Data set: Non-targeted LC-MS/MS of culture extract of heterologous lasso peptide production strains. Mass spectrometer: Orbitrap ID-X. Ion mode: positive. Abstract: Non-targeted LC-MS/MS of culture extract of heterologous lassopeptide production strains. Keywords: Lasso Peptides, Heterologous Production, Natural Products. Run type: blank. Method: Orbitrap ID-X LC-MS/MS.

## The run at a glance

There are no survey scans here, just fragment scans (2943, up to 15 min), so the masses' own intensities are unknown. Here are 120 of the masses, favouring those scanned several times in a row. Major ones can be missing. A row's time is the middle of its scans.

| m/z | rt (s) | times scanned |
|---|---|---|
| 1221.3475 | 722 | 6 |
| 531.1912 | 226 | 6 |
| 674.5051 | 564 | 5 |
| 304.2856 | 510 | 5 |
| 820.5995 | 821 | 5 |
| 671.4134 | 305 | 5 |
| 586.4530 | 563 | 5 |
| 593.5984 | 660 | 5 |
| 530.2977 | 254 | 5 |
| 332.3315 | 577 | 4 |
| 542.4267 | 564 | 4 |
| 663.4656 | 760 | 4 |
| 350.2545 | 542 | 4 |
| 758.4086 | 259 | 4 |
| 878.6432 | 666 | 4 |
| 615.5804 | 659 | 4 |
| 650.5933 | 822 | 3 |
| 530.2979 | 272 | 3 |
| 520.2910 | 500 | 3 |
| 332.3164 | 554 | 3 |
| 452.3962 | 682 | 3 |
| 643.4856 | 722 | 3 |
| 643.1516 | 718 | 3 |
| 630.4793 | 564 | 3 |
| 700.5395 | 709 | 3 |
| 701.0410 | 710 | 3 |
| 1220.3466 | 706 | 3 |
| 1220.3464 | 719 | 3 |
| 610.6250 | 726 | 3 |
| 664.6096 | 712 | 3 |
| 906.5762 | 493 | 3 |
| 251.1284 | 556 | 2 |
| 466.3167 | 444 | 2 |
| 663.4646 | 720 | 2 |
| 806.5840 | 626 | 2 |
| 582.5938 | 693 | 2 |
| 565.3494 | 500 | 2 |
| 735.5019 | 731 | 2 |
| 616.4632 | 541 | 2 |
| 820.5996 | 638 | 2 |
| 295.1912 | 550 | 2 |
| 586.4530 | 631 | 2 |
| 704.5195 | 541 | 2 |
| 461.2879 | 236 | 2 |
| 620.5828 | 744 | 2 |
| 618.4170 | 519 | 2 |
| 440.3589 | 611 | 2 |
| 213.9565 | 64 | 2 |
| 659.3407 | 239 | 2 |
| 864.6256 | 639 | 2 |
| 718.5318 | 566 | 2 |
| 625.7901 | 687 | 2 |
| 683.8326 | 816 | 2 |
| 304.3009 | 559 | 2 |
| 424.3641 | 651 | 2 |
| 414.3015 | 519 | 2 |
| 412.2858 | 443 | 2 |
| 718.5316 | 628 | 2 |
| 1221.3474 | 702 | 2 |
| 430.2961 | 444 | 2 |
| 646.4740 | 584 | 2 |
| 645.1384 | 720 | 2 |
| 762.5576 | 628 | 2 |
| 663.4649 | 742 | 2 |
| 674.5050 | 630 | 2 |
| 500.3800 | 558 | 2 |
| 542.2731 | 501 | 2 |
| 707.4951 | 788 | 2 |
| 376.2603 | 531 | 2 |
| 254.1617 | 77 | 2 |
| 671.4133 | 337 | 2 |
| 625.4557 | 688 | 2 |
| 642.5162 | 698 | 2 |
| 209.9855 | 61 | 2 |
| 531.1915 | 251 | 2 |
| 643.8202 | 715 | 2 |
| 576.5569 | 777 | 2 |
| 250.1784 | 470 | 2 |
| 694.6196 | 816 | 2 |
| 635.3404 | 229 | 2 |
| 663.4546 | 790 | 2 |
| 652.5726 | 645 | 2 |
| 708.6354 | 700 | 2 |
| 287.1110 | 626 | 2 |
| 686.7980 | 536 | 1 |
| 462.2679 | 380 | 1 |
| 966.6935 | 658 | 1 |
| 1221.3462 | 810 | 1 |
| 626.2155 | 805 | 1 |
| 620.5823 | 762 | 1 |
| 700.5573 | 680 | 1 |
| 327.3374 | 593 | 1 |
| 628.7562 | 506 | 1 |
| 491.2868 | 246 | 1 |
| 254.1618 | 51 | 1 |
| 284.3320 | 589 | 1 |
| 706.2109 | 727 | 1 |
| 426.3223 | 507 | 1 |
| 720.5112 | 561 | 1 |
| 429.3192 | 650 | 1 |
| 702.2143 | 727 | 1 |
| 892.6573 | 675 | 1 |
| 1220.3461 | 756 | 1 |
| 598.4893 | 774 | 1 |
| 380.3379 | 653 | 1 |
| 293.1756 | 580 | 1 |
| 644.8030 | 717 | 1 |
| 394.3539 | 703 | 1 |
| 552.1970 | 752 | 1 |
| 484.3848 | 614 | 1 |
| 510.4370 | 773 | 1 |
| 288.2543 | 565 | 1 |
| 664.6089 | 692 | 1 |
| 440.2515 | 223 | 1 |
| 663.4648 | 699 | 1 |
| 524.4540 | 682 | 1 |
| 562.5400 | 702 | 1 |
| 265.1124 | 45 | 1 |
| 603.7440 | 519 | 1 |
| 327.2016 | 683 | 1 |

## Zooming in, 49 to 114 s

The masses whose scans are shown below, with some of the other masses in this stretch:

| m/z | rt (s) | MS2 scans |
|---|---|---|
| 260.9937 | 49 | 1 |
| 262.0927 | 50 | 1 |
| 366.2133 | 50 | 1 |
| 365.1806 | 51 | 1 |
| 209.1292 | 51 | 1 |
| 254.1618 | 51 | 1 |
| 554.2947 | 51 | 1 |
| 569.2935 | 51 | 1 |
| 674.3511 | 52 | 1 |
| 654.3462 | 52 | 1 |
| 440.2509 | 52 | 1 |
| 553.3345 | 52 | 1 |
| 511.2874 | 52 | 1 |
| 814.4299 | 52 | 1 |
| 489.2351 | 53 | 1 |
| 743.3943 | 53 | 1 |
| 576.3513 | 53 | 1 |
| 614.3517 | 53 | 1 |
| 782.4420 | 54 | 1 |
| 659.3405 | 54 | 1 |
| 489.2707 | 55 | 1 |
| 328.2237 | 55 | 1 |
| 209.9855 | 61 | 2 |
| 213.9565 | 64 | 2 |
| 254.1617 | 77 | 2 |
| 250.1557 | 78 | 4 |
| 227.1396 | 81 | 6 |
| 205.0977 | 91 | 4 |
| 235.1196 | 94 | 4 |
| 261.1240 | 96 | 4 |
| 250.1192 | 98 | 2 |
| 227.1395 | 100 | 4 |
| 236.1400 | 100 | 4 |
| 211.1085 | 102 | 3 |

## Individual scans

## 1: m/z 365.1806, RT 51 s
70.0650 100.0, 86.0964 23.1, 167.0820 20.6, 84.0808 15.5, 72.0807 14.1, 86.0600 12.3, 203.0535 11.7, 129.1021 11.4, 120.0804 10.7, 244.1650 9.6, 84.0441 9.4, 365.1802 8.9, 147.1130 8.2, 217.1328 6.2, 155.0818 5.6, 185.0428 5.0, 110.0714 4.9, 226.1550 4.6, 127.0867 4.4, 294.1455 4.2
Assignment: [M+Na]+ of C15H26N4O5; a weak lead is Val-Pro-Gln, CC(C)C(N)C(=O)N1CCCC1C(=O)NC(CCC(N)=O)C(=O)O or something close to it. Another ion of the same compound would help confirm this. Estimated probability 0.56.
Annotated peaks:
m/z 70.0650 C4H8N+
m/z 72.0807 C4H10N+
m/z 84.0441 C4H6NO+
m/z 84.0808 C5H10N+
m/z 86.0600 C4H8NO+
m/z 86.0964 C5H12N+
m/z 110.0714 C5H8N3+
m/z 120.0804 C8H10N+
m/z 127.0867 C6H11N2O+
m/z 129.1021 C6H13N2O+
m/z 147.1130 C6H15N2O2+
m/z 155.0818 C7H11N2O2+
m/z 167.0820 C8H11N2O2+ (loss of C7H15N2NaO3)
m/z 203.0535 C7H8N4NaO2+ (loss of C8H18O3)
m/z 217.1328 C13H17N2O+
m/z 226.1550 C11H20N3O2+ (loss of C4H6NNaO3)
m/z 244.1650 C11H22N3O3+ (loss of C4H4NNaO2)
m/z 294.1455 C14H20N3O4+
m/z 365.1802 C15H26N4NaO5+ (precursor)

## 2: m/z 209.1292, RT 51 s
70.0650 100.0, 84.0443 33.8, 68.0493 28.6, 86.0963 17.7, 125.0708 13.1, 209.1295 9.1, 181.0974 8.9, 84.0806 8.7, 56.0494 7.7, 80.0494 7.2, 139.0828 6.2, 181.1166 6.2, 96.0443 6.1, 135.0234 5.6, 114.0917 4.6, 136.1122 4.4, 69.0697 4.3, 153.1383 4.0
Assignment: Tentative composition C11H17N2O2+. Estimated probability 0.77.
Annotated peaks:
m/z 56.0494 C3H6N+ (loss of C8H11NO2)
m/z 68.0493 C4H6N+ (loss of C7H11NO2)
m/z 69.0697 C5H9+ (loss of C6H8N2O2)
m/z 70.0650 C4H8N+ (loss of C7H9NO2)
m/z 80.0494 C5H6N+ (loss of C6H11NO2)
m/z 84.0443 C4H6NO+ (loss of C7H11NO)
m/z 84.0806 C5H10N+ (loss of C6H7NO2)
m/z 86.0963 C5H12N+ (loss of C6H5NO2)
m/z 96.0443 C5H6NO+ (loss of C6H11NO)
m/z 114.0917 C6H12NO+ (loss of C5H5NO)
m/z 125.0708 C6H9N2O+ (loss of C5H8O)
m/z 136.1122 C9H14N+ (loss of C2H3NO2)
m/z 153.1383 C9H17N2+ (loss of C2O2)
m/z 181.0974 C9H13N2O2+ (loss of C2H4)
m/z 209.1295 C11H17N2O2+ (precursor)

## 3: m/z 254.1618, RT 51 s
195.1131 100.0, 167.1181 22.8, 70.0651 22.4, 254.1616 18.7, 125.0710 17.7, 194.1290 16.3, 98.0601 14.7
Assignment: [M+H]+ of C11H19N5O2; a weak lead is Verpacamide A, NC(N)=NCCCC1NC(=O)C2CCCN2C1=O or something close to it. Estimated probability 0.59. Class: Carboxylic acids and derivatives.
Annotated peaks:
m/z 70.0651 C4H8N+ (loss of C7H12N4O2)
m/z 98.0601 C5H8NO+ (loss of C6H12N4O)
m/z 125.0710 C6H9N2O+ (loss of C5H11N3O)
m/z 167.1181 C9H15N2O+ (loss of C2H5N3O)
m/z 194.1290 C10H16N3O+ (loss of CH4N2O)
m/z 195.1131 C10H15N2O2+ (loss of CH5N3)
m/z 254.1616 C11H20N5O2+ (precursor)

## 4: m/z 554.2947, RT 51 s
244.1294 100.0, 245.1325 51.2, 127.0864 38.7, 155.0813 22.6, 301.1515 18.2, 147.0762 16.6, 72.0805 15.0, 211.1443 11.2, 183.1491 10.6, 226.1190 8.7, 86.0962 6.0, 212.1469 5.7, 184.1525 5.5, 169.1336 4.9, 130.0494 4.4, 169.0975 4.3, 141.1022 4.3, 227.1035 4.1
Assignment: Small ions: 155.0813 C7H11N2O2+, 147.0762 C5H11N2O3+, 127.0864 C6H11N2O+, 86.0962 C5H12N+, 72.0805 C4H10N+. Formula: undetermined. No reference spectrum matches.

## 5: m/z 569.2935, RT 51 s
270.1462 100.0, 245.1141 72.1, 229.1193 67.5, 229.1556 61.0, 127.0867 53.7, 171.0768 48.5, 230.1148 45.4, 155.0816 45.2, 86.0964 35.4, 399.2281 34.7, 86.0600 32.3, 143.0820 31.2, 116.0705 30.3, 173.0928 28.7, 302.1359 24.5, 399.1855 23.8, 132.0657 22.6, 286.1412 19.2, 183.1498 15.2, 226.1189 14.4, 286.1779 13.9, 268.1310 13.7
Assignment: Tentative composition C25H41N6O9+. This spectrum alone may not be enough to confirm it. Estimated probability 0.72.
Annotated peaks:
m/z 86.0600 C4H8NO+
m/z 86.0964 C5H12N+
m/z 116.0705 C5H10NO2+
m/z 127.0867 C6H11N2O+
m/z 132.0657 C5H10NO3+
m/z 143.0820 C6H11N2O2+
m/z 155.0816 C7H11N2O2+
m/z 171.0768 C7H11N2O3+
m/z 173.0928 C7H13N2O3+
m/z 183.1498 C10H19N2O+
m/z 226.1189 C10H16N3O3+
m/z 229.1193 C11H13N6+
m/z 270.1462 C14H22O5+•
m/z 286.1412 C14H22O6+•
m/z 302.1359 C14H22O7+•
m/z 399.2281 C23H31N2O4+ (loss of C2H10N4O5)

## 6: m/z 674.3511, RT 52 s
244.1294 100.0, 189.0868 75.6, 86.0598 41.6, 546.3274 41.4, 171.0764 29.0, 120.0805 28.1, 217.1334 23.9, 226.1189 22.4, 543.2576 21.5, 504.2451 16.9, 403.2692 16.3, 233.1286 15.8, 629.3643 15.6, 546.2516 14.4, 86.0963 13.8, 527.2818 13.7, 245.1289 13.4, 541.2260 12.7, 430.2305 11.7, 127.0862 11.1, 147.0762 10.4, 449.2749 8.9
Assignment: Small ions: 171.0764 C7H11N2O3+, 147.0762 C5H11N2O3+, 127.0862 C6H11N2O+, 120.0805 C8H10N+, 86.0963 C5H12N+, 86.0598 C4H8NO+. Commonly read as 120.0805 (phenylalanine immonium), though other structures fit. Formula candidates: C31H52N3O13+ 0.08. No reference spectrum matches.

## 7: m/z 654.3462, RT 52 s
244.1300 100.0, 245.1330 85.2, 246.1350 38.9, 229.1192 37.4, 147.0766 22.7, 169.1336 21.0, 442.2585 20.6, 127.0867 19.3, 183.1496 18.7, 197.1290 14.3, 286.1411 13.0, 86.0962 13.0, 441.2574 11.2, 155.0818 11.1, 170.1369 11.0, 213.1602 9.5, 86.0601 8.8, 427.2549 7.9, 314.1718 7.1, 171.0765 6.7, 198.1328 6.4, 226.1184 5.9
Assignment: Small ions: 171.0765 C7H11N2O3+, 169.1336 C9H17N2O+, 155.0818 C7H11N2O2+, 147.0766 C5H11N2O3+, 127.0867 C6H11N2O+, 86.0962 C5H12N+, 86.0601 C4H8NO+. Formula: undetermined. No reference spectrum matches.

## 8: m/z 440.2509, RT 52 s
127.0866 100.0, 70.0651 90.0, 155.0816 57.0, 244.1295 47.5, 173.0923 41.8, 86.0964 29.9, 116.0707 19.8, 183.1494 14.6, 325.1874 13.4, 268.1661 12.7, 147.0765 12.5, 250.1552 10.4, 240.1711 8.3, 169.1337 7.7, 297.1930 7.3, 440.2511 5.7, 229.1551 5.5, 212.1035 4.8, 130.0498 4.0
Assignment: [M+H]+ of C20H33N5O6; a weak lead is CC(C)CC(NC(=O)C1CCCN1C(=O)CN)C(=O)NCC(=O)N1CCCC1C(=O)O or something close to it. Estimated probability 0.52. Class: Polypeptides.
Possible structures for C20H33N5O6 [M+H]+ (probability):
CC(C)CC(NC(=O)C1CCCN1C(=O)CN)C(=O)NCC(=O)N1CCCC1C(=O)O (33%)
CCC(C)C(NC(=O)C1CCCN1C(=O)CN)C(=O)NCC(=O)N1CCCC1C(=O)O (14%)
none of these (53%)
Annotated peaks:
m/z 70.0651 C4H8N+
m/z 86.0964 C5H12N+
m/z 116.0707 C5H10NO2+
m/z 127.0866 C6H11N2O+
m/z 130.0498 C5H8NO3+
m/z 147.0765 C5H11N2O3+
m/z 155.0816 C7H11N2O2+
m/z 169.1337 C9H17N2O+
m/z 173.0923 C7H13N2O3+
m/z 183.1494 C10H19N2O+
m/z 212.1035 C9H14N3O3+
m/z 229.1551 C11H21N2O3+
m/z 240.1711 C12H22N3O2+
m/z 244.1295 C10H18N3O4+ (loss of C10H16N2O2)
m/z 250.1552 C13H20N3O2+ (loss of C7H14N2O4)
m/z 268.1661 C13H22N3O3+ (loss of C7H12N2O3)
m/z 325.1874 C15H25N4O4+ (loss of C5H9NO2)
m/z 440.2511 C20H34N5O6+ (precursor)

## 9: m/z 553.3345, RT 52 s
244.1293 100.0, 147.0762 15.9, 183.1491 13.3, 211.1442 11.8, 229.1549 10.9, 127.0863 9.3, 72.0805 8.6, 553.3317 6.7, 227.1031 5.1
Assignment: [M+H]+ of C26H44N6O7; a weak lead is CC(C)CC(N)C(=O)N1CCCC1C(=O)NC(C(=O)N1CCCC1C(=O)NC(CCC(N)=O)C(=O)O)C(C)C or something close to it. Estimated probability 0.51.
Annotated peaks:
m/z 72.0805 C4H10N+
m/z 127.0863 C6H11N2O+
m/z 147.0762 C5H11N2O3+
m/z 183.1491 C10H19N2O+
m/z 211.1442 C11H19N2O2+
m/z 229.1549 C11H21N2O3+
m/z 244.1293 C10H18N3O4+
m/z 553.3317 C26H45N6O7+ (precursor)

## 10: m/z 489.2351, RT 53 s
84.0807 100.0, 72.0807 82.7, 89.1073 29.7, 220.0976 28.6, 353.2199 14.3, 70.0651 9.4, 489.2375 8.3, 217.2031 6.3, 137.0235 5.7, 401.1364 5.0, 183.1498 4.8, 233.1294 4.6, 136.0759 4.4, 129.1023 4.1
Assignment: [M+H]+ of C24H32N4O7, probably Cepaciachelin, NCCCCNC(=O)C(CCCCNC(=O)c1cccc(O)c1O)NC(=O)c1cccc(O)c1O. Estimated probability 0.73. Class: Benzene and substituted derivatives.
Possible structures for C24H32N4O7 [M+H]+ (probability):
Cepaciachelin, NCCCCNC(=O)C(CCCCNC(=O)c1cccc(O)c1O)NC(=O)c1cccc(O)c1O (73%)
none of these (27%)
Annotated peaks:
m/z 70.0651 C4H8N+
m/z 72.0807 C4H10N+ (*CCCCN)
m/z 84.0807 C5H10N+
m/z 89.1073 C4H13N2+ (*NCCCCN)
m/z 129.1023 C6H13N2O+
m/z 136.0759 C8H10NO+
m/z 137.0235 C7H5O3+ (*C(=O)c1cccc(O)c1O)
m/z 183.1498 C10H19N2O+
m/z 217.2031 C10H25N4O+
m/z 220.0976 C12H14NO3+
m/z 489.2375 C24H33N4O7+ (precursor)

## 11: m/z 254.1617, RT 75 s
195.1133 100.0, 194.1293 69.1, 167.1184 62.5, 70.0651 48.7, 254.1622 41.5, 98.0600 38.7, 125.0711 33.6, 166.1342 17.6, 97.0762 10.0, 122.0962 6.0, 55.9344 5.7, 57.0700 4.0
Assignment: [M+H]+ of C11H19N5O2; a weak lead is Verpacamide A, NC(N)=NCCCC1NC(=O)C2CCCN2C1=O or something close to it. Estimated probability 0.67. Class: Carboxylic acids and derivatives.
Annotated peaks:
m/z 57.0700 C4H9+ (loss of C7H11N5O2)
m/z 70.0651 C4H8N+ (loss of C7H12N4O2)
m/z 97.0762 C5H9N2+ (loss of C6H11N3O2)
m/z 98.0600 C5H8NO+ (loss of C6H12N4O)
m/z 122.0962 C8H12N+ (loss of C3H8N4O2)
m/z 125.0711 C6H9N2O+ (loss of C5H11N3O)
m/z 166.1342 C9H16N3+ (loss of C2H4N2O2)
m/z 167.1184 C9H15N2O+ (loss of C2H5N3O)
m/z 194.1293 C10H16N3O+ (loss of CH4N2O)
m/z 195.1133 C10H15N2O2+ (loss of CH5N3)
m/z 254.1622 C11H20N5O2+ (precursor)

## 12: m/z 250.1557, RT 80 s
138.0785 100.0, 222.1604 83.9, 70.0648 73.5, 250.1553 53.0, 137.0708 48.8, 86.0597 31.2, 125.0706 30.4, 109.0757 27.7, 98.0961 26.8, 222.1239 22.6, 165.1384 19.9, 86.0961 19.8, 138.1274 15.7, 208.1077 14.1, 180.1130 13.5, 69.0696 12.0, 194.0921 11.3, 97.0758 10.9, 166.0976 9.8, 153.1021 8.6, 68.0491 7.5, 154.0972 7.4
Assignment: Tentative composition C13H20N3O2+. Estimated probability 0.59.
Annotated peaks:
m/z 68.0491 C4H6N+ (loss of C9H14N2O2)
m/z 69.0696 C5H9+ (loss of C8H11N3O2)
m/z 70.0648 C4H8N+ (loss of C9H12N2O2)
m/z 86.0597 C4H8NO+ (loss of C9H12N2O)
m/z 86.0961 C5H12N+ (loss of C8H8N2O2)
m/z 97.0758 C5H9N2+ (loss of C8H11NO2)
m/z 98.0961 C6H12N+ (loss of C7H8N2O2)
m/z 109.0757 C6H9N2+ (loss of C7H11NO2)
m/z 125.0706 C6H9N2O+ (loss of C7H11NO)
m/z 137.0708 C7H9N2O+ (loss of C6H11NO)
m/z 138.0785 C7H10N2O+•
m/z 138.1274 C9H16N+ (loss of C4H4N2O2)
m/z 153.1021 C8H13N2O+ (loss of C5H7NO)
m/z 154.0972 C7H12N3O+ (loss of C6H8O)
m/z 165.1384 C10H17N2+ (loss of C3H3NO2)
m/z 166.0976 C8H12N3O+ (loss of C5H8O)
m/z 180.1130 C9H14N3O+ (loss of C4H6O)
m/z 194.0921 C9H12N3O2+ (loss of C4H8)
m/z 208.1077 C10H14N3O2+ (loss of C3H6)
m/z 222.1239 C11H16N3O2+ (loss of C2H4)
m/z 222.1604 C12H20N3O+ (loss of CO)
m/z 250.1553 C13H20N3O2+ (precursor)

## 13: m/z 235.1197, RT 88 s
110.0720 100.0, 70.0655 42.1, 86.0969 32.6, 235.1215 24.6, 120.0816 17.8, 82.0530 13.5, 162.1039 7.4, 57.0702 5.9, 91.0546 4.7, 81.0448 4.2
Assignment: [M+H]+ of C11H14N4O2, probably Cyclo(his-pro), O=C1C(Cc2cnc[nH]2)N=C(O)C2CCCN12. Estimated probability 0.82. Class: Carboxylic acids and derivatives.
Possible structures for C11H14N4O2 [M+H]+ (probability):
Cyclo(his-pro), O=C1C(Cc2cnc[nH]2)N=C(O)C2CCCN12 (82%)
none of these (18%)
Annotated peaks:
m/z 57.0702 C4H9+ (loss of C7H6N4O2)
m/z 70.0655 C4H8N+ pyrrolinium (proline/pyrrolidine immonium)
m/z 81.0448 C4H5N2+ (*Cc1cnc[nH]1)
m/z 86.0969 C5H12N+ (loss of C6H3N3O2)
m/z 91.0546 C7H7+ (loss of C4H8N4O2)
m/z 110.0720 C5H8N3+ histidine immonium
m/z 120.0816 C8H10N+ (loss of C3H5N3O2)
m/z 235.1215 C11H15N4O2+ (precursor)

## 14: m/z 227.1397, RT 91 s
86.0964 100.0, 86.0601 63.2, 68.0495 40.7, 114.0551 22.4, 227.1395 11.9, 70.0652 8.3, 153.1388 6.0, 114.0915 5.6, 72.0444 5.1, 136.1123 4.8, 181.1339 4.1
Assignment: C11H18N2O3, [M+H]+: cyclo(L-Leu-L-4-Hyp) or an isomer (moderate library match). CC(C)CC1NC(=O)C2CC(O)CN2C1=O. Class: Organic acids and derivatives / Carboxylic acids and derivatives.
Annotated peaks:
m/z 68.0495 C4H6N+ (loss of C7H13NO3)
m/z 70.0652 C4H8N+ (loss of C7H11NO3)
m/z 72.0444 C3H6NO+ (loss of C8H13NO2)
m/z 86.0601 C4H8NO+ (loss of C7H11NO2)
m/z 86.0964 C5H12N+ (loss of C6H7NO3)
m/z 114.0551 C5H8NO2+ (loss of C6H11NO)
m/z 114.0915 C6H12NO+ (loss of C5H7NO2)
m/z 136.1123 C9H14N+ (loss of C2H5NO3)
m/z 153.1388 C9H17N2+ (loss of C2H2O3)
m/z 181.1339 C10H17N2O+ (loss of CH2O2)
m/z 227.1395 C11H19N2O3+ (precursor)

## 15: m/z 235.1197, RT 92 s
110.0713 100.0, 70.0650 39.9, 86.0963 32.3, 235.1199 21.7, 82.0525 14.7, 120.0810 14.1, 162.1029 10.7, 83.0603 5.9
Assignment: Tentative: Cyclo(his-pro) (C11H14N4O2, [M+H]+), N1C(=O)C2CCCN2C(=O)C1Cc1cnc[nH]1, or a close isomer.
Annotated peaks:
m/z 70.0650 C4H8N+ (loss of C7H7N3O2)
m/z 83.0603 C4H7N2+ (loss of C7H8N2O2)
m/z 110.0713 C5H8N3+ (loss of C6H7NO2)
m/z 162.1029 C9H12N3+ (loss of C2H3NO2)
m/z 235.1199 C11H15N4O2+ (precursor)

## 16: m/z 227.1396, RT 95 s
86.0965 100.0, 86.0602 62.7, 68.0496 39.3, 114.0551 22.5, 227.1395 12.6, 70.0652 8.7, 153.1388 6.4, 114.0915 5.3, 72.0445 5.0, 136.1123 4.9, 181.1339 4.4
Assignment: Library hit: cyclo(L-Leu-L-4-Hyp); C11H18N2O3; [M+H]+; CC(C)CC1NC(=O)C2CC(O)CN2C1=O. Regioisomers cannot be ruled out by MS2.
Annotated peaks:
m/z 68.0496 C4H6N+ (loss of C7H13NO3)
m/z 86.0602 C4H8NO+ (loss of C7H11NO2)
m/z 86.0965 C5H12N+ (loss of C6H7NO3)
m/z 114.0551 C5H8NO2+ (loss of C6H11NO)
m/z 114.0915 C6H12NO+ (loss of C5H7NO2)
m/z 136.1123 C9H14N+ (loss of C2H5NO3)
m/z 153.1388 C9H17N2+ (loss of C2H2O3)
m/z 181.1339 C10H17N2O+ (loss of CH2O2)
m/z 227.1395 C11H19N2O3+ (precursor)

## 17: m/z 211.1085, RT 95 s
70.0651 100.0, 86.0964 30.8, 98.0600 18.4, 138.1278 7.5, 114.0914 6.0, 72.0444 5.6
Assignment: Ion C10H15N2O3+, likely [M+H]+ of C10H14N2O3; structure open. Estimated probability 0.98. Class: Carboxylic acids and derivatives.
Possible structures for C10H14N2O3 [M+H]+ (probability):
Cyclic-Pro-hyp, O=C1C2CC(O)CN2C(=O)C2CCCN12 (35%)
none of these (65%)
Annotated peaks:
m/z 70.0651 C4H8N+ (loss of C6H7NO3)
m/z 72.0444 C3H6NO+ (loss of C7H9NO2)
m/z 86.0964 C5H12N+ (loss of C5H3NO3)
m/z 98.0600 C5H8NO+ (loss of C5H7NO2)
m/z 114.0914 C6H12NO+ (loss of C4H3NO2)

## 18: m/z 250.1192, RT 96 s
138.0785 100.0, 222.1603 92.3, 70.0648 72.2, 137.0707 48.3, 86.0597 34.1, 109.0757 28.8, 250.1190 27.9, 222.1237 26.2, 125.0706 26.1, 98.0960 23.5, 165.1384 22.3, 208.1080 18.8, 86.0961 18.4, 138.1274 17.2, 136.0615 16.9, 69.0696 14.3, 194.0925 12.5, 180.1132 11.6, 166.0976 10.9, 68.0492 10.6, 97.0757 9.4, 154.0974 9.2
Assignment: The ion is C12H16N3O3+. Another ion of the same compound would help confirm this. Estimated probability 0.95.
Annotated peaks:
m/z 68.0492 C4H6N+ (loss of C8H10N2O3)
m/z 69.0696 C5H9+ (loss of C7H7N3O3)
m/z 70.0648 C4H8N+ (loss of C8H8N2O3)
m/z 86.0597 C4H8NO+ (loss of C8H8N2O2)
m/z 86.0961 C5H12N+ (loss of C7H4N2O3)
m/z 97.0757 C5H9N2+ (loss of C7H7NO3)
m/z 98.0960 C6H12N+ (loss of C6H4N2O3)
m/z 109.0757 C6H9N2+ (loss of C6H7NO3)
m/z 125.0706 C6H9N2O+ (loss of C6H7NO2)
m/z 137.0707 C7H9N2O+ (loss of C5H7NO2)
m/z 138.0785 C7H10N2O+•
m/z 138.1274 C9H16N+ (loss of C3N2O3)
m/z 154.0974 C7H12N3O+ (loss of C5H4O2)
m/z 166.0976 C8H12N3O+ (loss of C4H4O2)
m/z 180.1132 C9H14N3O+ (loss of C3H2O2)
m/z 194.0925 C9H12N3O2+ (loss of C3H4O)
m/z 208.1080 C10H14N3O2+ (loss of C2H2O)
m/z 222.1237 C11H16N3O2+ (loss of CO)
m/z 250.1190 C12H16N3O3+ (precursor)

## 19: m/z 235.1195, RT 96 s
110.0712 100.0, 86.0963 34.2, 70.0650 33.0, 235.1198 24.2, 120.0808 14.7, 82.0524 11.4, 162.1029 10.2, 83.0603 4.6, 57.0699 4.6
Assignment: Tentative: Cyclo(his-pro) (C11H14N4O2, [M+H]+), O=C1NC(Cc2cnc[nH]2)C(=O)N2CCCC12, or a close isomer. Class: Organic acids and derivatives > Carboxylic acids and derivatives.
Annotated peaks:
m/z 70.0650 C4H8N+ (loss of C7H7N3O2)
m/z 83.0603 C4H7N2+ (loss of C7H8N2O2)
m/z 110.0712 C5H8N3+ (loss of C6H7NO2)
m/z 162.1029 C9H12N3+ (loss of C2H3NO2)
m/z 235.1198 C11H15N4O2+ (precursor)

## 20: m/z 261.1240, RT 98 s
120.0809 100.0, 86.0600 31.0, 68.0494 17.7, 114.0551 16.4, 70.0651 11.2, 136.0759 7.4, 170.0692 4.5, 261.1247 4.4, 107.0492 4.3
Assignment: Ion C14H17N2O3+, likely [M+H]+ of C14H16N2O3; structure open. Estimated probability 0.94. Class: Carboxylic acids and derivatives.
Annotated peaks:
m/z 68.0494 C4H6N+ (loss of C10H11NO3)
m/z 70.0651 C4H8N+ (loss of C10H9NO3)
m/z 86.0600 C4H8NO+ (loss of C10H9NO2)
m/z 107.0492 C7H7O+ (loss of C7H10N2O2)
m/z 114.0551 C5H8NO2+ (loss of C9H9NO)
m/z 120.0809 C8H10N+ (loss of C6H7NO3)
m/z 136.0759 C8H10NO+ (loss of C6H7NO2)
m/z 261.1247 C14H17N2O3+ (precursor)

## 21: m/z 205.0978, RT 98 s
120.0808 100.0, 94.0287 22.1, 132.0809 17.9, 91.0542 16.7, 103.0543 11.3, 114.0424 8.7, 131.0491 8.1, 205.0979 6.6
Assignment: Ion C11H13N2O2+, likely [M+H]+ of C11H12N2O2; structure open. Estimated probability 0.97. Class: Carboxylic acids and derivatives.
Possible structures for C11H12N2O2 [M+H]+ (probability):
O=C1CNC(=O)C(Cc2ccccc2)N1 (43%)
none of these (57%)
Annotated peaks:
m/z 91.0542 C7H7+ (loss of C4H6N2O2)
m/z 94.0287 C5H4NO+ (loss of C6H9NO)
m/z 103.0543 C8H7+ (loss of C3H6N2O2)
m/z 120.0808 C8H10N+ (loss of C3H3NO2)
m/z 131.0491 C9H7O+ (loss of C2H6N2O)
m/z 132.0809 C9H10N+ (loss of C2H3NO2)
m/z 205.0979 C11H13N2O2+ (precursor)

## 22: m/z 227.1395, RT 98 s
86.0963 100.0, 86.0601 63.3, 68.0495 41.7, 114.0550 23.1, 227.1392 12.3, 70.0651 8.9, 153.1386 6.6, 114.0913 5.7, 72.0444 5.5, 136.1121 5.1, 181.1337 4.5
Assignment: Neutral formula C11H18N2O3 ([M+H]+); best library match cyclo(L-Leu-L-4-Hyp), SMILES CC(C)CC1NC(=O)C2CC(O)CN2C1=O. Isomers are not excluded. (Organic acids and derivatives > Carboxylic acids and derivatives).
Annotated peaks:
m/z 68.0495 C4H6N+ (loss of C7H13NO3)
m/z 86.0601 C4H8NO+ (loss of C7H11NO2)
m/z 86.0963 C5H12N+ (loss of C6H7NO3)
m/z 114.0550 C5H8NO2+ (loss of C6H11NO)
m/z 114.0913 C6H12NO+ (loss of C5H7NO2)
m/z 136.1121 C9H14N+ (loss of C2H5NO3)
m/z 153.1386 C9H17N2+ (loss of C2H2O3)
m/z 181.1337 C10H17N2O+ (loss of CH2O2)
m/z 227.1392 C11H19N2O3+ (precursor)

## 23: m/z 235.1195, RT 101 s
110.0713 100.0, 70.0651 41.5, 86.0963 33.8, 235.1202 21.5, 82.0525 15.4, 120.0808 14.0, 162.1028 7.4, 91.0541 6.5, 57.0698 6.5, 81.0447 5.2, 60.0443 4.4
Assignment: [M+H]+ of C11H14N4O2. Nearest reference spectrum Cyclo(his-pro), N1C(=O)C2CCCN2C(=O)C1Cc1cnc[nH]1; the fit is partial, so an isomer is as likely. (Organic acids and derivatives > Carboxylic acids and derivatives).
Annotated peaks:
m/z 70.0651 C4H8N+ (loss of C7H7N3O2)
m/z 81.0447 C4H5N2+ (loss of C7H10N2O2)
m/z 110.0713 C5H8N3+ (loss of C6H7NO2)
m/z 162.1028 C9H12N3+ (loss of C2H3NO2)
m/z 235.1202 C11H15N4O2+ (precursor)

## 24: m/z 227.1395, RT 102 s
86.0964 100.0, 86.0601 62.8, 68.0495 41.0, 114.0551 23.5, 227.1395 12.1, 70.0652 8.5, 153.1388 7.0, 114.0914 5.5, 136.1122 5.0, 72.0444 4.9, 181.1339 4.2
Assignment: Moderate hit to cyclo(L-Leu-L-4-Hyp), CC(C)CC1NC(=O)C2CC(O)CN2C1=O; C11H18N2O3 as [M+H]+. The formula is firmer than the structure.
Annotated peaks:
m/z 68.0495 C4H6N+ (loss of C7H13NO3)
m/z 86.0601 C4H8NO+ (loss of C7H11NO2)
m/z 86.0964 C5H12N+ (loss of C6H7NO3)
m/z 114.0551 C5H8NO2+ (loss of C6H11NO)
m/z 114.0914 C6H12NO+ (loss of C5H7NO2)
m/z 136.1122 C9H14N+ (loss of C2H5NO3)
m/z 153.1388 C9H17N2+ (loss of C2H2O3)
m/z 181.1339 C10H17N2O+ (loss of CH2O2)
m/z 227.1395 C11H19N2O3+ (precursor)

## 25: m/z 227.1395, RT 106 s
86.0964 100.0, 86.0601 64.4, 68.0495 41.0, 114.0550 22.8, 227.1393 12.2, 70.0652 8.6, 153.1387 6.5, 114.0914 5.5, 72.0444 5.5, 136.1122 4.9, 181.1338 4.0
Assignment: cyclo(L-Leu-L-4-Hyp), C11H18N2O3, [M+H]+, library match (level 2). SMILES CC(C)CC1NC(=O)C2CC(O)CN2C1=O Regioisomers cannot be ruled out by MS2.
Annotated peaks:
m/z 68.0495 C4H6N+ (loss of C7H13NO3)
m/z 86.0601 C4H8NO+ (loss of C7H11NO2)
m/z 86.0964 C5H12N+ (loss of C6H7NO3)
m/z 114.0550 C5H8NO2+ (loss of C6H11NO)
m/z 114.0914 C6H12NO+ (loss of C5H7NO2)
m/z 136.1122 C9H14N+ (loss of C2H5NO3)
m/z 153.1387 C9H17N2+ (loss of C2H2O3)
m/z 181.1338 C10H17N2O+ (loss of CH2O2)
m/z 227.1393 C11H19N2O3+ (precursor)

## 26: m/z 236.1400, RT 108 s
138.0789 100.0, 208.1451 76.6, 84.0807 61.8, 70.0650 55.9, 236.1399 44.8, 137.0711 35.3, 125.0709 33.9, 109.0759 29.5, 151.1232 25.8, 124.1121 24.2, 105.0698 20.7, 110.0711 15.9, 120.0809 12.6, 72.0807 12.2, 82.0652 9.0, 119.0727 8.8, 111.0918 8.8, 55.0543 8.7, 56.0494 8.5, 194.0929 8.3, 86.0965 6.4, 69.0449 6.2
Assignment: Tentative composition C12H18N3O2+. This spectrum alone may not be enough to confirm it. Estimated probability 0.75.
Annotated peaks:
m/z 55.0543 C4H7+ (loss of C8H11N3O2)
m/z 56.0494 C3H6N+ (loss of C9H12N2O2)
m/z 69.0449 C3H5N2+ (loss of C9H13NO2)
m/z 70.0650 C4H8N+ (loss of C8H10N2O2)
m/z 72.0807 C4H10N+ (loss of C8H8N2O2)
m/z 82.0652 C5H8N+ (loss of C7H10N2O2)
m/z 84.0807 C5H10N+ (loss of C7H8N2O2)
m/z 86.0965 C5H12N+ (loss of C7H6N2O2)
m/z 105.0698 C8H9+ (loss of C4H9N3O2)
m/z 109.0759 C6H9N2+ (loss of C6H9NO2)
m/z 110.0711 C5H8N3+ (loss of C7H10O2)
m/z 111.0918 C6H11N2+ (loss of C6H7NO2)
m/z 120.0809 C8H10N+ (loss of C4H8N2O2)
m/z 124.1121 C8H14N+ (loss of C4H4N2O2)
m/z 125.0709 C6H9N2O+ (loss of C6H9NO)
m/z 137.0711 C7H9N2O+ (loss of C5H9NO)
m/z 138.0789 C7H10N2O+•
m/z 151.1232 C9H15N2+ (loss of C3H3NO2)
m/z 194.0929 C9H12N3O2+ (loss of C3H6)
m/z 208.1451 C11H18N3O+ (loss of CO)
m/z 236.1399 C12H18N3O2+ (precursor)

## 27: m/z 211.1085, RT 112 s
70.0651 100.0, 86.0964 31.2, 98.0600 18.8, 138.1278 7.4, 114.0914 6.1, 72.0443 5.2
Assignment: Ion C10H15N2O3+, likely [M+H]+ of C10H14N2O3; structure open. Estimated probability 0.98. Class: Carboxylic acids and derivatives.
Possible structures for C10H14N2O3 [M+H]+ (probability):
Cyclic-Pro-hyp, O=C1C2CC(O)CN2C(=O)C2CCCN12 (35%)
none of these (65%)
Annotated peaks:
m/z 70.0651 C4H8N+ (loss of C6H7NO3)
m/z 72.0443 C3H6NO+ (loss of C7H9NO2)
m/z 86.0964 C5H12N+ (loss of C5H3NO3)
m/z 98.0600 C5H8NO+ (loss of C5H7NO2)
m/z 114.0914 C6H12NO+ (loss of C4H3NO2)

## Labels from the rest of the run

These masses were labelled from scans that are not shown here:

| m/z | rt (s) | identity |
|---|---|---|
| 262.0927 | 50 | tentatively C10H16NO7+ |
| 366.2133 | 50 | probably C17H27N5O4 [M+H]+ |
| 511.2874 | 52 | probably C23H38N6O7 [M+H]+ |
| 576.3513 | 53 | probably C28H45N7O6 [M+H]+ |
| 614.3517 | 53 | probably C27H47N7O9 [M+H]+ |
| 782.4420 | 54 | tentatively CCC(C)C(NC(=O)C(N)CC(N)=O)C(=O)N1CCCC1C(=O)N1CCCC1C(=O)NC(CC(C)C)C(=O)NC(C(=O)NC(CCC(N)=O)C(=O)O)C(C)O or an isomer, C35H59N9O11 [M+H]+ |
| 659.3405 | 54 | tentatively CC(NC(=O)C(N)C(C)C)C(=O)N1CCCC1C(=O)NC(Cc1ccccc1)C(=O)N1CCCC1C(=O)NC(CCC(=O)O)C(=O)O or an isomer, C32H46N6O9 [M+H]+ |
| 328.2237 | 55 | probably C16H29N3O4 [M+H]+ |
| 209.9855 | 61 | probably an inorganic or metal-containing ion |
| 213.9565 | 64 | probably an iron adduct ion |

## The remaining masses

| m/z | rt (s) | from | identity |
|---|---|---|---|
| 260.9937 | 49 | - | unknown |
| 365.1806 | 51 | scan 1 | tentatively Val-Pro-Gln or an isomer, C15H26N4O5 [M+Na]+ |
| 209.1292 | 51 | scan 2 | tentatively C11H17N2O2+ |
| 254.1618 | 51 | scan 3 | tentatively Verpacamide A or an isomer, C11H19N5O2 [M+H]+ |
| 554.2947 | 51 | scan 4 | unknown |
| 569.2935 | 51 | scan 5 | tentatively C25H41N6O9+ |
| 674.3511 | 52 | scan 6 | unknown |
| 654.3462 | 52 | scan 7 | unknown |
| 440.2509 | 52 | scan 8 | tentatively CC(C)CC(NC(=O)C1CCCN1C(=O)CN)C(=O)NCC(=O)N1CCCC1C(=O)O or an isomer, C20H33N5O6 [M+H]+ |
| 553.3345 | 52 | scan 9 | tentatively CC(C)CC(N)C(=O)N1CCCC1C(=O)NC(C(=O)N1CCCC1C(=O)NC(CCC(N)=O)C(=O)O)C(C)C or an isomer, C26H44N6O7 [M+H]+ |
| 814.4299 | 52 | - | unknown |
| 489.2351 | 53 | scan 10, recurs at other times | likely Cepaciachelin, C24H32N4O7 [M+H]+ (perhaps background, or a peak's tail) |
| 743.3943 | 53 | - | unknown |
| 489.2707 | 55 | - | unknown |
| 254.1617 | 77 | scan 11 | tentatively Verpacamide A or an isomer, C11H19N5O2 [M+H]+ |
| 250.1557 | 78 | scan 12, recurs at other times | tentatively C13H20N3O2+ (perhaps background, or a peak's tail) |
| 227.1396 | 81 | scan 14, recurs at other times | tentatively cyclo(L-Leu-L-4-Hyp) or an isomer, C11H18N2O3 [M+H]+ (perhaps background, or a peak's tail) |
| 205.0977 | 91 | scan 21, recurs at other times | probably C11H12N2O2 [M+H]+ (perhaps background, or a peak's tail) |
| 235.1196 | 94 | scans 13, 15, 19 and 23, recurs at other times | likely Cyclo(his-pro), C11H14N4O2 [M+H]+ (perhaps background, or a peak's tail) |
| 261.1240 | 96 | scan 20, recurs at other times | probably C14H16N2O3 [M+H]+ (perhaps background, or a peak's tail) |
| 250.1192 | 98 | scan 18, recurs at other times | probably C12H16N3O3+ (perhaps background, or a peak's tail) |
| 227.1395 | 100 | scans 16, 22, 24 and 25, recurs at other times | putatively cyclo(L-Leu-L-4-Hyp) or an isomer, C11H18N2O3 [M+H]+ (perhaps background, or a peak's tail) |
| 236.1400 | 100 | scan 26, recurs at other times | tentatively C12H18N3O2+ (perhaps background, or a peak's tail) |
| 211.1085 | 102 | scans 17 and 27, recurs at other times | probably C10H14N2O3 [M+H]+ (perhaps background, or a peak's tail) |